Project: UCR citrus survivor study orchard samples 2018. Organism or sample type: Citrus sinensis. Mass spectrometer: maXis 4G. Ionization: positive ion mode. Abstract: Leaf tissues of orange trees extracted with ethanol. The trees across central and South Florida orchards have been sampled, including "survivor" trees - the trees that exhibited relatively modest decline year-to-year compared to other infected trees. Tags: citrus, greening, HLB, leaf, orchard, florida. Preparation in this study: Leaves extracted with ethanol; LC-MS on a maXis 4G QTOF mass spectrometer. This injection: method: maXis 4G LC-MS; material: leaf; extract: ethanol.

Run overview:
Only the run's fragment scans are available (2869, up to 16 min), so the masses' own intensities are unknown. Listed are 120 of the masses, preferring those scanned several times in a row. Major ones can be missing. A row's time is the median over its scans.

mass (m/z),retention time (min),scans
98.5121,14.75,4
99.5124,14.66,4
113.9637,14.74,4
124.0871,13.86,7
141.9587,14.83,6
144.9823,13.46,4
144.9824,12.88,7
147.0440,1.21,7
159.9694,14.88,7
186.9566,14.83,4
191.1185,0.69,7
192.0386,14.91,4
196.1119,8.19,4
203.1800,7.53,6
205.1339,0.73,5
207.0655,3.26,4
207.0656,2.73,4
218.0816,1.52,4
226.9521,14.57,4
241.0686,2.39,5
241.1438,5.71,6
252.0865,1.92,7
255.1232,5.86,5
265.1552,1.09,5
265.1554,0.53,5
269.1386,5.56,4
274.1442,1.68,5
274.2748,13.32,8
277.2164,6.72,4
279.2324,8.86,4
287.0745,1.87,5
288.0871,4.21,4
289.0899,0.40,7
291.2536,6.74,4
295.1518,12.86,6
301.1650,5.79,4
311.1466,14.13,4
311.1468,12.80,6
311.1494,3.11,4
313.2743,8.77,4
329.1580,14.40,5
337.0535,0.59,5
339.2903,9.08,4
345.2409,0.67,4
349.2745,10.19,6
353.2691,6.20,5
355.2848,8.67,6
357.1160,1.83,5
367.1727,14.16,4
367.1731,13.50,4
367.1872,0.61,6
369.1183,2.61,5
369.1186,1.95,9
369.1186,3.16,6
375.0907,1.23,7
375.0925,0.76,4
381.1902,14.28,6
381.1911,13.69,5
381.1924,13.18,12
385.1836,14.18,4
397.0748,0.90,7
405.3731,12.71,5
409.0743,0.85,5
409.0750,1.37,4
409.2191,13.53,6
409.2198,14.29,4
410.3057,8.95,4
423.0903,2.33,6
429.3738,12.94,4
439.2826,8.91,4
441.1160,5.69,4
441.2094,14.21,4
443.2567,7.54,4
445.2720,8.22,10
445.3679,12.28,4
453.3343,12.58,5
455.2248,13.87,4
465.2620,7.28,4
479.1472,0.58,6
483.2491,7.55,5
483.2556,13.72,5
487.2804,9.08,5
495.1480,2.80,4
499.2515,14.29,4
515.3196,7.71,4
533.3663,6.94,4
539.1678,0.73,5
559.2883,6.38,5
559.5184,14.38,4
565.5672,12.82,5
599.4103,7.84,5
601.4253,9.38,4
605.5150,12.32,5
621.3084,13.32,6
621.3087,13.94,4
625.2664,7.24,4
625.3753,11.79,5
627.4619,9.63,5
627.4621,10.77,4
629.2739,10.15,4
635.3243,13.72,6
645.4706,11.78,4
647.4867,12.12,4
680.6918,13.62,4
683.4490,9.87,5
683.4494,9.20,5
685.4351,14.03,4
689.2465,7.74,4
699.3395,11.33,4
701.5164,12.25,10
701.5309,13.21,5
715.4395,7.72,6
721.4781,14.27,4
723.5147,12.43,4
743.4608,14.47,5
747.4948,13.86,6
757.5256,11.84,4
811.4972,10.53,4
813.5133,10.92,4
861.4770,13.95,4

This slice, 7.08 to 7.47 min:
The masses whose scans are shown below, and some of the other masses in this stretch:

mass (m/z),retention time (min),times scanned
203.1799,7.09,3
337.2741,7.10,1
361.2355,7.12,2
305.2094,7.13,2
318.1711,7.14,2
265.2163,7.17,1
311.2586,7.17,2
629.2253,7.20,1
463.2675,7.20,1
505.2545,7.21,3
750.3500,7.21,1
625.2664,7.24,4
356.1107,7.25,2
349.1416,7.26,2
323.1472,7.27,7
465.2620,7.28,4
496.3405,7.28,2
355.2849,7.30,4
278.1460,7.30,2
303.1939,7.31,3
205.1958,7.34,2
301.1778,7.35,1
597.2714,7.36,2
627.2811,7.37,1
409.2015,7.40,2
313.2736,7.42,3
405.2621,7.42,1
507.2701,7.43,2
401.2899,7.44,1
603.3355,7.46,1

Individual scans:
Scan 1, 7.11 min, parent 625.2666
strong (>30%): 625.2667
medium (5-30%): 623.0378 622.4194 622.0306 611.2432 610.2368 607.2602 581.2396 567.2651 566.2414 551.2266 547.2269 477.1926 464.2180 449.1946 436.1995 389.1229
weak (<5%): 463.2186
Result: The ion is C35H37N4O7+. This scan alone may not settle the call.

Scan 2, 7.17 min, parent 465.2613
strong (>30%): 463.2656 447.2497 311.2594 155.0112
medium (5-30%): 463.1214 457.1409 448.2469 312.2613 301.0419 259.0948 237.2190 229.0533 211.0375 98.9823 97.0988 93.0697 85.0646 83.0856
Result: Tentatively the lipid LPG 16:1 (C22H43O9P, [M+H-H2O]+).
Peaks:
  447.2497 C22H40O7P+ loss of H2O
  311.2594 C19H35O3+
  259.0948 C8H20O7P+
  211.0375 C6H12O6P+
  155.0112 C3H8O5P+
  93.0697 C7H9+
  85.0646 C5H9O+
  83.0856 C6H11+

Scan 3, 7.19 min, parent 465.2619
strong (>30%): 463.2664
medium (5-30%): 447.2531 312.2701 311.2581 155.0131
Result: Best ion formula, uncertain: C22H42O8P+. This scan alone may not settle the call. Much of the strong signal is not assigned to this ion.

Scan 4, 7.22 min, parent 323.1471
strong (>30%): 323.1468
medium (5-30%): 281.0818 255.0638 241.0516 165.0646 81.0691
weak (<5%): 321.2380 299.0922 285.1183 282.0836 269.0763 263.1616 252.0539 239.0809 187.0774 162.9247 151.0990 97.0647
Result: Fragments with one fitting formula: 97.0647 C6H9O+.

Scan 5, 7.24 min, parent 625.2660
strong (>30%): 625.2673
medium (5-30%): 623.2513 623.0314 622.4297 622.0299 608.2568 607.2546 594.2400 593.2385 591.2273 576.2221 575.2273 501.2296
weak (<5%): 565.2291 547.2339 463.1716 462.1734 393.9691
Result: Best ion formula, uncertain: C35H37N4O7+.

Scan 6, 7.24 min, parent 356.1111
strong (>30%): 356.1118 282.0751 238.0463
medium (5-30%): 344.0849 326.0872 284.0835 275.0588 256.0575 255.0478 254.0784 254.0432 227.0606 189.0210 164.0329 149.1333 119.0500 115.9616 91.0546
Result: Best ion formula, uncertain: C17H17F3NO4+.

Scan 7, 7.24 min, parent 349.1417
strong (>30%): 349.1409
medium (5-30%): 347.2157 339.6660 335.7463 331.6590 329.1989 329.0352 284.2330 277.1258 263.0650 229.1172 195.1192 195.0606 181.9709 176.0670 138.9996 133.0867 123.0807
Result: Best ion formula, uncertain: C20H22NaO4+. This scan alone may not settle the call.

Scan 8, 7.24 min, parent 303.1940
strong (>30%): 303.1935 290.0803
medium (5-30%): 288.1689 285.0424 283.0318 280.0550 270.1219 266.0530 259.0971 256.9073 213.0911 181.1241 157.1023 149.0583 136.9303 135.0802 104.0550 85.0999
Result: Best ion formula, uncertain: C17H28NaO3+. This scan alone may not settle the call. Much of the strong signal is not assigned to this ion.

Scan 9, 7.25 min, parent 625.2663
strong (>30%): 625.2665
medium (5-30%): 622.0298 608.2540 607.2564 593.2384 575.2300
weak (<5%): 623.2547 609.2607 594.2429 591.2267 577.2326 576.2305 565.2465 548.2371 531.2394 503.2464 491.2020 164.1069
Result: Best ion formula, uncertain: C35H37N4O7+. Likely class: Tetrapyrroles and derivatives.
Peaks:
  625.2665 precursor
  607.2564 C35H35N4O6+ loss of H2O
  593.2384 C34H33N4O6+ loss of CH4O
  591.2267 C34H31N4O6+
  575.2300 C34H31N4O5+
  164.1069 C10H14NO+

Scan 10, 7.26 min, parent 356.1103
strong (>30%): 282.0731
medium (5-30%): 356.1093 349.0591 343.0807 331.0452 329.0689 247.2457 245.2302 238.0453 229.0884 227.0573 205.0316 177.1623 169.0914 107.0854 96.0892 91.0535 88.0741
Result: [M+H]+ of C17H16F3NO4; best candidate, uncertain: CCOC(=O)C(C)Oc1ccc(Oc2ccc(C(F)(F)F)cn2)cc1. This scan alone may not settle the call.
Ranked candidates for C17H16F3NO4 [M+H]+:
  CCOC(=O)C(C)Oc1ccc(Oc2ccc(C(F)(F)F)cn2)cc1: 0.66
  not listed: 0.34
Peaks:
  356.1093 precursor
  238.0453 C9H9F3O4+•
  227.0573 C13H9NO3+•
  205.0316 C8H7F2O4+
  107.0854 C8H11+
  91.0535 C7H7+

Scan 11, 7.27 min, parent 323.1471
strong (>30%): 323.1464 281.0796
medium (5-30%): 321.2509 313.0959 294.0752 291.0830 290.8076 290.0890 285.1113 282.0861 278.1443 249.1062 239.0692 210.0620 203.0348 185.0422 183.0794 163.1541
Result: Unassigned.

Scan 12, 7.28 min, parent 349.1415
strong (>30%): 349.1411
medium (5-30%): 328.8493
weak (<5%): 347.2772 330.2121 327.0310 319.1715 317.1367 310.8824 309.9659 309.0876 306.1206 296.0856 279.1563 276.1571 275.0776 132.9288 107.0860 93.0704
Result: Best ion formula, uncertain: C20H22NaO4+. This scan alone may not settle the call.

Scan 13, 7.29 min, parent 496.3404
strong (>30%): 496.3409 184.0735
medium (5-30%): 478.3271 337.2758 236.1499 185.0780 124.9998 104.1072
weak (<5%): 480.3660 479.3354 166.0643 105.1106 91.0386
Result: lysophosphatidylcholine; LPC 16:0; C24H50NO7P; [M+H]+.
Peaks:
  496.3409 precursor
  184.0735 C5H15NO4P+
  166.0643 C12H8N+
  124.9998 C2H6O4P+
  104.1072 C5H14NO+
  91.0386 C3H7O3+

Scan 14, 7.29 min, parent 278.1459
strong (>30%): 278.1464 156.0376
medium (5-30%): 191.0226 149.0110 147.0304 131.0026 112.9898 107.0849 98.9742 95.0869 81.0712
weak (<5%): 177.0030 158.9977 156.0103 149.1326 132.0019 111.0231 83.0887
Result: No confident match or formula.

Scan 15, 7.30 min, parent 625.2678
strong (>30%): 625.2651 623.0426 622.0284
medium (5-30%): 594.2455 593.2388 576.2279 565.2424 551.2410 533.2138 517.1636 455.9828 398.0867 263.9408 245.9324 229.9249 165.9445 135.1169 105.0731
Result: Best ion formula, uncertain: C35H37N4O7+. This scan alone may not settle the call.

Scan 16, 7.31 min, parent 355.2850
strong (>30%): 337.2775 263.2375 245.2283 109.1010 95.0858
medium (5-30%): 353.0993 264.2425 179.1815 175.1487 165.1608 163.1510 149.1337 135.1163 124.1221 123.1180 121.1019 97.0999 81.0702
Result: The ion is C21H39O4+. This scan alone may not settle the call.

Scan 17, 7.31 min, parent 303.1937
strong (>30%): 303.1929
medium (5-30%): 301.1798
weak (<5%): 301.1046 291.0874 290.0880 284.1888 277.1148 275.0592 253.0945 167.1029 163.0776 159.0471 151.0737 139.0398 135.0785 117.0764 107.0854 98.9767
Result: Best ion formula, uncertain: C17H28NaO3+. This scan alone may not settle the call.

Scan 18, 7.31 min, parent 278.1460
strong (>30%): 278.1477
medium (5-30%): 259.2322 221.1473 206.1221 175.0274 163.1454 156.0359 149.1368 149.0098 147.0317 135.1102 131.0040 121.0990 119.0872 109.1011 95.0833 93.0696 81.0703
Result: Fragments with one fitting formula: 109.1011 C8H13+, 93.0696 C7H9+, 81.0703 C6H9+.

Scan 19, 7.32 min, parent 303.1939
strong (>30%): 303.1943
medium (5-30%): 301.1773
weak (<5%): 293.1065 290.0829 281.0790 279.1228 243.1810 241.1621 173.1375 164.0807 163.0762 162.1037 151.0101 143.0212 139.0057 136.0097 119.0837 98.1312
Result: Best ion formula, uncertain: C17H28NaO3+. This scan alone may not settle the call.

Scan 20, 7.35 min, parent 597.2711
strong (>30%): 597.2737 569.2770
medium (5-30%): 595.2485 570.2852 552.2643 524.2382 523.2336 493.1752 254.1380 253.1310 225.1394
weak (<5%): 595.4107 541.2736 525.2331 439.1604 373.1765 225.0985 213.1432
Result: Best ion formula, uncertain: C34H37N4O6+.
Peaks:
  597.2737 precursor
  569.2770 C33H37N4O5+ loss of CO
  523.2336 C31H31N4O4+ loss of C3H6O2
  493.1752 C30H25N2O5+
  439.1604 C22H23N4O6+
  373.1765 C20H25N2O5+
  254.1380 C13H20NO4+
  253.1310 C13H19NO4+•
  225.1394 C15H17N2+
  225.0985 C9H13N4O3+

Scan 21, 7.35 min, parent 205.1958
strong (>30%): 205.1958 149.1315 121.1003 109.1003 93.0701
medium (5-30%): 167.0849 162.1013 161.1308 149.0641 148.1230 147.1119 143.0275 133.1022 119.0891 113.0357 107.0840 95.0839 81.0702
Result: The ion is C15H25+.

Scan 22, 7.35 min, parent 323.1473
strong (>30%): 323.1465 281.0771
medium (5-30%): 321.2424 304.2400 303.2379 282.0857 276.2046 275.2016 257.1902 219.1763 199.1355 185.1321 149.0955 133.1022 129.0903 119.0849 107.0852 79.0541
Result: Fragments with one fitting formula: 107.0852 C8H11+, 79.0541 C6H7+.

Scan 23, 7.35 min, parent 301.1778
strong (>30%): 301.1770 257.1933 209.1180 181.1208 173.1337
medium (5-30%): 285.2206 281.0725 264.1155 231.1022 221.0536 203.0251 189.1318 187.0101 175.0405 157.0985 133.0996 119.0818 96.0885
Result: Best ion formula, uncertain: C17H26NaO3+. This scan alone may not settle the call. Much of the strong signal is not assigned to this ion.

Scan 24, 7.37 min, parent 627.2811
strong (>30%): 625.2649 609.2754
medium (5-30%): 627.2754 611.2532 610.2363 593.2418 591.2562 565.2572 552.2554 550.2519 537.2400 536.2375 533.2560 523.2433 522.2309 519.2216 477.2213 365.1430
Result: Best ion formula, uncertain: C35H39N4O7+. This scan alone may not settle the call.

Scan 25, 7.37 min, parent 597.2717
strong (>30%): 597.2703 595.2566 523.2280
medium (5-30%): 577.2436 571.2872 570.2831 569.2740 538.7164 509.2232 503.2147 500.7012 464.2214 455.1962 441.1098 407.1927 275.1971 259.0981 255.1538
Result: Unknown.

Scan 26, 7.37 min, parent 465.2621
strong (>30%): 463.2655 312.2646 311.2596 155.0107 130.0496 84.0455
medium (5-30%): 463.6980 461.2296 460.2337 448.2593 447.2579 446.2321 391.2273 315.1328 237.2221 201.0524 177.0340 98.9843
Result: Best ion formula, uncertain: C22H42O8P+. This scan alone may not settle the call.

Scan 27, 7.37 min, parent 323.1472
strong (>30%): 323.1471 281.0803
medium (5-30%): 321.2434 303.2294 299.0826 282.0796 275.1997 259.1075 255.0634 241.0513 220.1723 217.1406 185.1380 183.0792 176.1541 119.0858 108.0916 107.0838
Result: Fragments with one fitting formula: 119.0858 C9H11+.

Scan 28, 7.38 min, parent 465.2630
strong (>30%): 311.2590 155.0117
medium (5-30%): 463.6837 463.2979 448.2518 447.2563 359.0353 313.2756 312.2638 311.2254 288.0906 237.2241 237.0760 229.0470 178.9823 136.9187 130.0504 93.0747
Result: Best ion formula, uncertain: C22H42O8P+. This scan alone may not settle the call.

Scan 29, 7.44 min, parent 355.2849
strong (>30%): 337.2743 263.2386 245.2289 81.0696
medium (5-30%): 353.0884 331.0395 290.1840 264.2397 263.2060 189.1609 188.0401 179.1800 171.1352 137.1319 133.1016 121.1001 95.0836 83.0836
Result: The ion is C21H39O4+. Much of the strong signal is not assigned to this ion.

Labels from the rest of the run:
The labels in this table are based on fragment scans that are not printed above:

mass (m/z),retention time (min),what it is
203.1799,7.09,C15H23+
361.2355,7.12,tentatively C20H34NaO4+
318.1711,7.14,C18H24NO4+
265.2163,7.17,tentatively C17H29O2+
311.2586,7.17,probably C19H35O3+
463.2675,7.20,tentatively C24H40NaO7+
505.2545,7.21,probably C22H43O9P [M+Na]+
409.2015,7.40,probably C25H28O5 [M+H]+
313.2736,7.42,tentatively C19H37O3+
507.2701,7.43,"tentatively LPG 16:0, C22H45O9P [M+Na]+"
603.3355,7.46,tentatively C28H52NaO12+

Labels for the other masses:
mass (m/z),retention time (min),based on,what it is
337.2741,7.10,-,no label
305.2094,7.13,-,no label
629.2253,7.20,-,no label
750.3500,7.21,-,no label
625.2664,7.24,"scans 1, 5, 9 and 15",probably C35H37N4O7+
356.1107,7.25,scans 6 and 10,"tentatively CCOC(=O)C(C)Oc1ccc(Oc2ccc(C(F)(F)F)cn2)cc1, C17H16F3NO4 [M+H]+"
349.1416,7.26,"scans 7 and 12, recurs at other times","tentatively C20H22NaO4+ (perhaps background, or a peak's tail)"
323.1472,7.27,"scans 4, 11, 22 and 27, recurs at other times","no label (perhaps background, or a peak's tail)"
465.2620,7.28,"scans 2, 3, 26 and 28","tentatively LPG 16:1, C22H43O9P [M+H-H2O]+"
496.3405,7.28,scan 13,"LPC 16:0, C24H50NO7P [M+H]+"
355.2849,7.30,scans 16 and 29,probably C21H39O4+
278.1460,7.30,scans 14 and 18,no label
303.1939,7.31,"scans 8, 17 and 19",tentatively C17H28NaO3+ (the spectrum may be mixed)
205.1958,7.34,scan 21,probably C15H25+
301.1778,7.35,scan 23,tentatively C17H26NaO3+ (the spectrum may be mixed)
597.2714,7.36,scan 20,tentatively C34H37N4O6+
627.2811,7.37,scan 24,tentatively C35H39N4O7+
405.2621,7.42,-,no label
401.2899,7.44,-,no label